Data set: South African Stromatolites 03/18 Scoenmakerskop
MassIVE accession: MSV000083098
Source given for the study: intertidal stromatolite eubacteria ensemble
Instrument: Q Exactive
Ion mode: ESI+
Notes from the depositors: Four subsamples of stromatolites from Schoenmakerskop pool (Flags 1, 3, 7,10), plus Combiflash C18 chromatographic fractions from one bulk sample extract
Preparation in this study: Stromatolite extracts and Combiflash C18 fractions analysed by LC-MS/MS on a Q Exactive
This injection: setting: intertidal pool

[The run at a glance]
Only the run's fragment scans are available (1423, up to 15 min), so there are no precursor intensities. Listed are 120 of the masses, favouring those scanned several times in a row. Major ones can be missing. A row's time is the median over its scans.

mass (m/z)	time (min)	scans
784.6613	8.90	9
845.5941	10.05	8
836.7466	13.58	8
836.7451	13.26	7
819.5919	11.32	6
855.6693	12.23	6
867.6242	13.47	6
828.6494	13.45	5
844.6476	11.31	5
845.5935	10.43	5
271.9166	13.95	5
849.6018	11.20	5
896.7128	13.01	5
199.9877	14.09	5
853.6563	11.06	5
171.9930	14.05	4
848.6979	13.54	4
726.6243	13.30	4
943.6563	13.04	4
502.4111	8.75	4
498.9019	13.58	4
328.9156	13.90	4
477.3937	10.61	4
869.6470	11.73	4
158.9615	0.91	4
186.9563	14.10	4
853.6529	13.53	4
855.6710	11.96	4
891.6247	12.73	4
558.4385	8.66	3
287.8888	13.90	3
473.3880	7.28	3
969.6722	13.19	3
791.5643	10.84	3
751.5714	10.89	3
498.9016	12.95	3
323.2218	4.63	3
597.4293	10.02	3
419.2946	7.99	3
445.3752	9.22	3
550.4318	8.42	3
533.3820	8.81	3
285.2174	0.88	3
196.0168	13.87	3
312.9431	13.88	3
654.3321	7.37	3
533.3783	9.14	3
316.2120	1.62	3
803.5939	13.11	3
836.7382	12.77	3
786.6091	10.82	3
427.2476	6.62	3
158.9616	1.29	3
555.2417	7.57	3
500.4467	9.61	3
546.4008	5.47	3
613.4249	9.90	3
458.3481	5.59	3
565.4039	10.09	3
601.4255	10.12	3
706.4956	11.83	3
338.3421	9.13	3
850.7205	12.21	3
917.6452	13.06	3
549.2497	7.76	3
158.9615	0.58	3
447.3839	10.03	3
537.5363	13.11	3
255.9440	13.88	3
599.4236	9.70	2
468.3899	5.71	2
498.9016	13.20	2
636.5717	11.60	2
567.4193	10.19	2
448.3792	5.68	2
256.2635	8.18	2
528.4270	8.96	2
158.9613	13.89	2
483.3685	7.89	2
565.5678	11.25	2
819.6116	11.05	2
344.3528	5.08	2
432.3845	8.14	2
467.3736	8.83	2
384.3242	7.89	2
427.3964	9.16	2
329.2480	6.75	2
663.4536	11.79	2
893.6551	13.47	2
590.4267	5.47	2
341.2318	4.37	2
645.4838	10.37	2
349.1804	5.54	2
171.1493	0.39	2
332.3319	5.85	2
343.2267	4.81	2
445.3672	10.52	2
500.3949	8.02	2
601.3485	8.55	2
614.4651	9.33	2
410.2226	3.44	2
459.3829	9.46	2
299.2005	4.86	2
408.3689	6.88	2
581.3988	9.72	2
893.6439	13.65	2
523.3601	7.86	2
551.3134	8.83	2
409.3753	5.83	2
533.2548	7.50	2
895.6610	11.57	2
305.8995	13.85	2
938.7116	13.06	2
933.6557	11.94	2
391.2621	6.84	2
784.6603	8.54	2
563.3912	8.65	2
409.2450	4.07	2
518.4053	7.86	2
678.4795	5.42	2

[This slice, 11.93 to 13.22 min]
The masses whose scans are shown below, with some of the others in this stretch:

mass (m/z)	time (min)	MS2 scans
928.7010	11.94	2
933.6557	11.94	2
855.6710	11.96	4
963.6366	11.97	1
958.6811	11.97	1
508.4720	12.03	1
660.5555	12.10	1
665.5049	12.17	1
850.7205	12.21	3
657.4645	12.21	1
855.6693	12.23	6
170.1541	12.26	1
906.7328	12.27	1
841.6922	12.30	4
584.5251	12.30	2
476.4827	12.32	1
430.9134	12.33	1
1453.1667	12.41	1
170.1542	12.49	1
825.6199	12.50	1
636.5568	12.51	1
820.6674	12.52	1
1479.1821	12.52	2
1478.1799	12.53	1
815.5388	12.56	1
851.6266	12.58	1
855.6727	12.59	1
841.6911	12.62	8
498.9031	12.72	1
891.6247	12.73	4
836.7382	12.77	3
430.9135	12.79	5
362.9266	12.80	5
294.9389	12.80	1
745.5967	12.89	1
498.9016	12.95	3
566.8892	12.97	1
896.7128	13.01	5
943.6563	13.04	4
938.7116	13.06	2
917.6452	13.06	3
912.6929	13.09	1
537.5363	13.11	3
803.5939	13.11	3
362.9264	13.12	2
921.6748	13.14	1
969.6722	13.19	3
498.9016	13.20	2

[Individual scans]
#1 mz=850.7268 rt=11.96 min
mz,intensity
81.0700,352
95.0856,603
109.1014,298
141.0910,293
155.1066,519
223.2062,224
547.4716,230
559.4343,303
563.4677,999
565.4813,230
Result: By mass alone: 155.1066 C9H15O2+, 141.0910 C8H13O2+, 109.1014 C8H13+, 95.0856 C7H11+, 81.0700 C6H9+. Formula: undetermined. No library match.

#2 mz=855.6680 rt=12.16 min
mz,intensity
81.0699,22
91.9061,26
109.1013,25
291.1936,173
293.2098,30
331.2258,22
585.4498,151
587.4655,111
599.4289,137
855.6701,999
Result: Tentative composition C51H92NaO8+.
Annotated peaks: 855.6701 = C51H92NaO8+ precursor; 599.4289 = C35H60NaO6+; 293.2098 = C16H30NaO3+; 291.1936 = C16H28NaO3+; 109.1013 = C8H13+; 81.0699 = C6H9+

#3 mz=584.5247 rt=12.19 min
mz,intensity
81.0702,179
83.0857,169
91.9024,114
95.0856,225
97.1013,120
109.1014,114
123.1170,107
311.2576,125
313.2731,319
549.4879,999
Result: Fragments are those of a diacylglycerol. Mass fits DG 16:0_16:1, C35H66O5, as [M+NH4]+. Double-bond positions are not determined.
Annotated peaks: 549.4879 = C35H65O4+; 313.2731 = C19H37O3+; 311.2576 = C19H35O3+; 123.1170 = C9H15+; 109.1014 = C8H13+; 97.1013 = C7H13+; 95.0856 = C7H11+; 83.0857 = C6H11+; 81.0702 = C6H9+

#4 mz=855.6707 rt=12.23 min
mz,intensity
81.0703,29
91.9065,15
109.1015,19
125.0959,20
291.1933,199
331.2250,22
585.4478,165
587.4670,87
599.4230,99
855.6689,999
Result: Tentative composition C51H92NaO8+.
Annotated peaks: 855.6689 = C51H92NaO8+ precursor; 585.4478 = C35H62NaO5+; 331.2250 = C19H32NaO3+; 291.1933 = C16H28NaO3+; 125.0959 = C8H13O+; 109.1015 = C8H13+; 81.0703 = C6H9+

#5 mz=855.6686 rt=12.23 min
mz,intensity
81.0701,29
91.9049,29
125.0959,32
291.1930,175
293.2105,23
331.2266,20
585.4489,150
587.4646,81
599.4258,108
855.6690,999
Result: Tentative composition C51H92NaO8+.
Annotated peaks: 855.6690 = C51H92NaO8+ precursor; 587.4646 = C35H64NaO5+; 585.4489 = C35H62NaO5+; 331.2266 = C21H31O3+; 293.2105 = C18H29O3+; 291.1930 = C16H28NaO3+; 125.0959 = C8H13O+; 81.0701 = C6H9+

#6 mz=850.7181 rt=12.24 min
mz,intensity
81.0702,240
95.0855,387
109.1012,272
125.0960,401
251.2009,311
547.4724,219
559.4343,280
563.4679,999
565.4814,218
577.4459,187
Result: Tentative composition C51H96NO8+.
Annotated peaks: 577.4459 = C35H61O6+; 565.4814 = C35H65O5+; 563.4679 = C35H63O5+; 547.4724 = C35H63O4+; 251.2009 = C16H27O2+; 125.0960 = C8H13O+; 109.1012 = C8H13+; 95.0855 = C7H11+; 81.0702 = C6H9+

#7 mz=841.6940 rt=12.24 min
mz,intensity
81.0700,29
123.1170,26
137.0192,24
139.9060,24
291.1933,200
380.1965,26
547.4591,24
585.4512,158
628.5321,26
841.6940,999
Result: Tentative composition C51H94NaO7+.
Annotated peaks: 841.6940 = C51H94NaO7+ precursor; 585.4512 = C35H62NaO5+; 547.4591 = C31H63O7+; 291.1933 = C16H28NaO3+; 123.1170 = C9H15+; 81.0700 = C6H9+

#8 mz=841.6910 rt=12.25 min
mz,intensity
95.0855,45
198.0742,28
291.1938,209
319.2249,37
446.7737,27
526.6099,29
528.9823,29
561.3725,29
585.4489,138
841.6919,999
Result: Tentative composition C51H94NaO7+.
Annotated peaks: 841.6919 = C51H94NaO7+ precursor; 585.4489 = C35H62NaO5+; 319.2249 = C18H32NaO3+; 291.1938 = C16H28NaO3+; 95.0855 = C7H11+

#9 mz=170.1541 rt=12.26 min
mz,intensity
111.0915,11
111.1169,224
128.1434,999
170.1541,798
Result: Ion C10H20NO+, likely [M+H]+ of C10H19NO; structure open. Confidence 0.90.
Annotated peaks: 170.1541 = C10H20NO+ precursor; 128.1434 = C8H18N+; 111.1169 = C8H15+

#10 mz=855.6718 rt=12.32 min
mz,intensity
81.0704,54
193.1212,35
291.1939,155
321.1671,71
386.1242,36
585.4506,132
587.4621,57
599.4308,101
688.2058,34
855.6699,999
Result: Tentative composition C51H92NaO8+.
Annotated peaks: 855.6699 = C51H92NaO8+ precursor; 599.4308 = C35H60NaO6+; 321.1671 = C16H26NaO5+; 291.1939 = C16H28NaO3+; 81.0704 = C6H9+

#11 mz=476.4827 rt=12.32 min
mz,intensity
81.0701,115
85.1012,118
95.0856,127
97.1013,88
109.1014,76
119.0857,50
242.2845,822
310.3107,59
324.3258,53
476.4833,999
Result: Tentative composition C32H62NO+. Confidence 0.81.
Annotated peaks: 476.4833 = C32H62NO+ precursor; 324.3258 = C21H42NO+; 310.3107 = C20H40NO+; 242.2845 = C16H36N+; 119.0857 = C9H11+; 109.1014 = C8H13+; 97.1013 = C7H13+; 95.0856 = C7H11+; 85.1012 = C6H13+; 81.0701 = C6H9+

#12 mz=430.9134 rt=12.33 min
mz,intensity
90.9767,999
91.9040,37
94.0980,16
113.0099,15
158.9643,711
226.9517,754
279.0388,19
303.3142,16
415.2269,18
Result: Likely salt cluster ion. Confidence 0.84.

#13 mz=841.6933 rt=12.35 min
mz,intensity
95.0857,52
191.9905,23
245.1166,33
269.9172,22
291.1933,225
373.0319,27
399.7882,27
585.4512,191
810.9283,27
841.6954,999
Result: By mass alone: 95.0857 C7H11+. Formula: undetermined. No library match.

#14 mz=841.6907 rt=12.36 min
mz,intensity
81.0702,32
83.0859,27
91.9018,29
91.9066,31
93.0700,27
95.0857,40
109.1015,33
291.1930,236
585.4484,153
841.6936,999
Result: Tentative composition C51H94NaO7+.
Annotated peaks: 841.6936 = C51H94NaO7+ precursor; 585.4484 = C35H62NaO5+; 291.1930 = C16H28NaO3+; 109.1015 = C8H13+; 95.0857 = C7H11+; 93.0700 = C7H9+; 83.0859 = C6H11+; 81.0702 = C6H9+

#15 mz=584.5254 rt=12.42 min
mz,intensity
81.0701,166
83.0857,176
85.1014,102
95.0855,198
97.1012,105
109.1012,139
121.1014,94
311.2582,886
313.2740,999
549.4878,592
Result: Level 3: DG 16:0_16:1 | C35H66O5 | [M+NH4]+.
Annotated peaks: 549.4878 = C35H65O4+; 313.2740 = C19H37O3+; 311.2582 = C19H35O3+; 121.1014 = C9H13+; 109.1012 = C8H13+; 97.1012 = C7H13+; 95.0855 = C7H11+; 85.1014 = C6H13+; 83.0857 = C6H11+; 81.0701 = C6H9+

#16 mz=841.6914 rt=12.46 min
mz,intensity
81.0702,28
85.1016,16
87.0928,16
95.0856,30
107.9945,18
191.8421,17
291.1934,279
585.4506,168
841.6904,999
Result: Tentative composition C51H94NaO7+.
Annotated peaks: 841.6904 = C51H94NaO7+ precursor; 585.4506 = C35H62NaO5+; 291.1934 = C16H28NaO3+; 95.0856 = C7H11+; 85.1016 = C6H13+; 81.0702 = C6H9+

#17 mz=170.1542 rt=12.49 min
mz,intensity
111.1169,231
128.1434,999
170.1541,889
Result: Ion C10H20NO+, likely [M+H]+ of C10H19NO; structure open. Confidence 0.92.
Annotated peaks: 170.1541 = C10H20NO+ precursor; 128.1434 = C8H18N+; 111.1169 = C8H15+

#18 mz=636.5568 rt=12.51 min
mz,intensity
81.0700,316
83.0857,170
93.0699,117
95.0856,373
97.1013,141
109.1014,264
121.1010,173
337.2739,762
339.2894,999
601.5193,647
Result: DG 18:1_18:2, C39H70O5, [M+NH4]+; diacylglycerol by its class-specific fragments. Double-bond positions are not determined.
Annotated peaks: 601.5193 = C39H69O4+; 339.2894 = C21H39O3+; 337.2739 = C21H37O3+; 121.1010 = C9H13+; 109.1014 = C8H13+; 97.1013 = C7H13+; 95.0856 = C7H11+; 93.0699 = C7H9+; 83.0857 = C6H11+; 81.0700 = C6H9+

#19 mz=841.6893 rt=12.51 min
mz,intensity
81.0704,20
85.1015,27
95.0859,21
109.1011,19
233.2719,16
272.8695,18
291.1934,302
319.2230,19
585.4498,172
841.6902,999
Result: Tentative composition C51H94NaO7+.
Annotated peaks: 841.6902 = C51H94NaO7+ precursor; 585.4498 = C35H62NaO5+; 291.1934 = C16H28NaO3+; 109.1011 = C8H13+; 95.0859 = C7H11+; 85.1015 = C6H13+; 81.0704 = C6H9+

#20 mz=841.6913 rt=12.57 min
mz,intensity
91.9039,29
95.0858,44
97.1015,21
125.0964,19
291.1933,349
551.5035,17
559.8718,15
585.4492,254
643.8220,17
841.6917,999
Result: Tentative composition C51H94NaO7+.
Annotated peaks: 841.6917 = C51H94NaO7+ precursor; 585.4492 = C35H62NaO5+; 291.1933 = C16H28NaO3+; 125.0964 = C8H13O+; 97.1015 = C7H13+; 95.0858 = C7H11+

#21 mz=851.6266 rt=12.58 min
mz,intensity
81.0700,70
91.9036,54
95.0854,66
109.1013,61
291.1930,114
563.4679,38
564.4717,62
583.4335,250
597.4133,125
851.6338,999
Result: By mass alone: 109.1013 C8H13+, 95.0854 C7H11+, 81.0700 C6H9+. Formula: undetermined. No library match.

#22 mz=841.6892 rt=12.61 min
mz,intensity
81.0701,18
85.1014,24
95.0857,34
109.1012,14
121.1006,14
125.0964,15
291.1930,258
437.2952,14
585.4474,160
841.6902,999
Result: Tentative composition C51H94NaO7+.
Annotated peaks: 841.6902 = C51H94NaO7+ precursor; 585.4474 = C35H62NaO5+; 291.1930 = C16H28NaO3+; 125.0964 = C8H13O+; 121.1006 = C9H13+; 109.1012 = C8H13+; 95.0857 = C7H11+; 85.1014 = C6H13+; 81.0701 = C6H9+

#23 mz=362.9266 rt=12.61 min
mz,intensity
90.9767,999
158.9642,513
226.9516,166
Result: Likely salt cluster ion. Confidence 0.94.

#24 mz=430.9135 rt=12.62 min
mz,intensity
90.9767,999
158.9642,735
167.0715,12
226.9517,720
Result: Likely salt cluster ion. Confidence 0.84.

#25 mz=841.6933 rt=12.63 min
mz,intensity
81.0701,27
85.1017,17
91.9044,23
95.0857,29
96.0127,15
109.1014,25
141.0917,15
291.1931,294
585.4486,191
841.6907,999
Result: Tentative composition C51H94NaO7+.
Annotated peaks: 841.6907 = C51H94NaO7+ precursor; 585.4486 = C35H62NaO5+; 291.1931 = C16H28NaO3+; 141.0917 = C8H13O2+; 109.1014 = C8H13+; 95.0857 = C7H11+; 85.1017 = C6H13+; 81.0701 = C6H9+

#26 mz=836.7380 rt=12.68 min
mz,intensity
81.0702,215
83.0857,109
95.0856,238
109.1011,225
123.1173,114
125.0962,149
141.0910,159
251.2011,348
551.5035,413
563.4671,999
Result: Tentative composition C51H98NO7+.
Annotated peaks: 563.4671 = C35H63O5+; 551.5035 = C35H67O4+; 251.2011 = C16H27O2+; 141.0910 = C8H13O2+; 125.0962 = C8H13O+; 123.1173 = C9H15+; 109.1011 = C8H13+; 95.0856 = C7H11+; 83.0857 = C6H11+; 81.0702 = C6H9+

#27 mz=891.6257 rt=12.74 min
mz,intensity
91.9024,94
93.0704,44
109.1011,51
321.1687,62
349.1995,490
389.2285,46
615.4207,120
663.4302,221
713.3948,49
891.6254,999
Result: By mass alone: 109.1011 C8H13+, 93.0704 C7H9+. Formula: undetermined. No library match.

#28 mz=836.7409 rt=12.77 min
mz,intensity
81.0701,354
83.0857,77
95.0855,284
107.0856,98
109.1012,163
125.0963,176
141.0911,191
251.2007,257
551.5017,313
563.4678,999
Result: By mass alone: 141.0911 C8H13O2+, 125.0963 C8H13O+, 109.1012 C8H13+, 107.0856 C8H11+, 95.0855 C7H11+, 83.0857 C6H11+, 81.0701 C6H9+. Formula: undetermined. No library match.

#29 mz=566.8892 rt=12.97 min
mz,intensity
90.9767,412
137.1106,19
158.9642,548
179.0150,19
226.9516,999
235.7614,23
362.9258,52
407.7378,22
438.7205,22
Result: Likely salt cluster ion. Confidence 0.80.

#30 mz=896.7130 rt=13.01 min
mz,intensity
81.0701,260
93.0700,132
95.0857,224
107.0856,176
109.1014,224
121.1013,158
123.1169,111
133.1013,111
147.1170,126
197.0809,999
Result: Tentative composition C59H94NO5+. Confidence 0.50.
Annotated peaks: 197.0809 = C10H13O4+; 147.1170 = C11H15+; 133.1013 = C10H13+; 123.1169 = C9H15+; 121.1013 = C9H13+; 109.1014 = C8H13+; 107.0856 = C8H11+; 95.0857 = C7H11+; 93.0700 = C7H9+; 81.0701 = C6H9+

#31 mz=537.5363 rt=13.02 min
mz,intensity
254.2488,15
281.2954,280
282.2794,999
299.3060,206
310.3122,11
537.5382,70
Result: Likely N-[2-(hexadecanoylamino)ethyl]hexadecanamide, CCCCCCCCCCCCCCCC(=O)NCCNC(=O)CCCCCCCCCCCCCCC or a close isomer (C34H68N2O2, [M+H]+). Confidence 0.73. Likely class: Fatty Acyls.
Annotated peaks: 537.5382 = C34H69N2O2+ precursor; 299.3060 = C18H39N2O+; 282.2794 = C18H36NO+; 281.2954 = C18H37N2+

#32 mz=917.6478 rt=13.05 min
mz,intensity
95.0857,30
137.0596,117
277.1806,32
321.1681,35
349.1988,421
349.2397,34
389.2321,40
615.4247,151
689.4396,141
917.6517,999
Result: By mass alone: 95.0857 C7H11+. Formula: undetermined. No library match.

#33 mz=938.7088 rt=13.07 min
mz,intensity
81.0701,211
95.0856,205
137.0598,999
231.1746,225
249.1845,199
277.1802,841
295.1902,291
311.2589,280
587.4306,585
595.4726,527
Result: By mass alone: 95.0856 C7H11+, 81.0701 C6H9+. Formula: undetermined. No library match.

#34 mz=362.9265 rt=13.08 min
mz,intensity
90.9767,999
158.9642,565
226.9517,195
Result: Likely salt cluster ion. Confidence 0.80.

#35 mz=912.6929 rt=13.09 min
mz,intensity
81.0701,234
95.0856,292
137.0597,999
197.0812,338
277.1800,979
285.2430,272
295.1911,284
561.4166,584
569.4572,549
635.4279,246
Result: By mass alone: 95.0856 C7H11+, 81.0701 C6H9+. Formula: undetermined. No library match.

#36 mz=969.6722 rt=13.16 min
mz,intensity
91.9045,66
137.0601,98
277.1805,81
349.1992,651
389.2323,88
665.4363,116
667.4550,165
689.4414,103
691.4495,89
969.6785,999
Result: Formula: undetermined. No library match.

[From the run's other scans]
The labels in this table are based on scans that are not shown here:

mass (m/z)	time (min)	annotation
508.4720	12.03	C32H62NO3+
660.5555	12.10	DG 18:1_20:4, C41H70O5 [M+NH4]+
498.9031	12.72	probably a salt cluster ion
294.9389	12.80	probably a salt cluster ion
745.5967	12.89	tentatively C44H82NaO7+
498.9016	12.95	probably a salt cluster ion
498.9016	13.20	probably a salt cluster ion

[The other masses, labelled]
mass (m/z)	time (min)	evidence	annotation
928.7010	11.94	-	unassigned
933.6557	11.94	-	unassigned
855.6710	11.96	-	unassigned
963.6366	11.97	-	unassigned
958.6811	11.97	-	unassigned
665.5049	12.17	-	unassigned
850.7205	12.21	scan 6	tentatively C51H96NO8+
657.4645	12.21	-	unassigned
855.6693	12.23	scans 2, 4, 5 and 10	tentatively C51H92NaO8+
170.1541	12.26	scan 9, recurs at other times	probably C10H19NO [M+H]+ (perhaps background, or a peak's tail)
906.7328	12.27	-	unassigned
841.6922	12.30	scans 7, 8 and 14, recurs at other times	tentatively C51H94NaO7+ (perhaps background, or a peak's tail)
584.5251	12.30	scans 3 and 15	DG 16:0_16:1, C35H66O5 [M+NH4]+
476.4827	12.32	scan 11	tentatively C32H62NO+
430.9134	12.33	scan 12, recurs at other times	probably a salt cluster ion (perhaps background, or a peak's tail)
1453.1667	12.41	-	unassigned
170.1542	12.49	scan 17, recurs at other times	probably C10H19NO [M+H]+ (perhaps background, or a peak's tail)
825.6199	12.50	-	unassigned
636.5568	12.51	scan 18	DG 18:1_18:2, C39H70O5 [M+NH4]+
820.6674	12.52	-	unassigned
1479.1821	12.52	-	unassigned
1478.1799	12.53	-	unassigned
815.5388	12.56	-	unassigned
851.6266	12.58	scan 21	unassigned
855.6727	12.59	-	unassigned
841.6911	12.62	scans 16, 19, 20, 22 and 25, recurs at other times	tentatively C51H94NaO7+ (perhaps background, or a peak's tail)
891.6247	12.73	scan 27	unassigned
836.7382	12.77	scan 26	tentatively C51H98NO7+
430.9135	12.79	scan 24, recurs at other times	probably a salt cluster ion (perhaps background, or a peak's tail)
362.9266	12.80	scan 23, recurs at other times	probably a salt cluster ion (perhaps background, or a peak's tail)
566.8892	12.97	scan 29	probably a salt cluster ion
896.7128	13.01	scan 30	tentatively C59H94NO5+
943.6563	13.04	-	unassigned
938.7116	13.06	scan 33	unassigned
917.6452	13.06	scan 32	unassigned
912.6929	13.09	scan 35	unassigned
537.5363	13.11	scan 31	likely N-[2-(hexadecanoylamino)ethyl]hexadecanamide or an isomer, C34H68N2O2 [M+H]+, usually a lab contaminant
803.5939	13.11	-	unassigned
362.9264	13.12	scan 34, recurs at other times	probably a salt cluster ion (perhaps background, or a peak's tail)
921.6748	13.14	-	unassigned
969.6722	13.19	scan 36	unassigned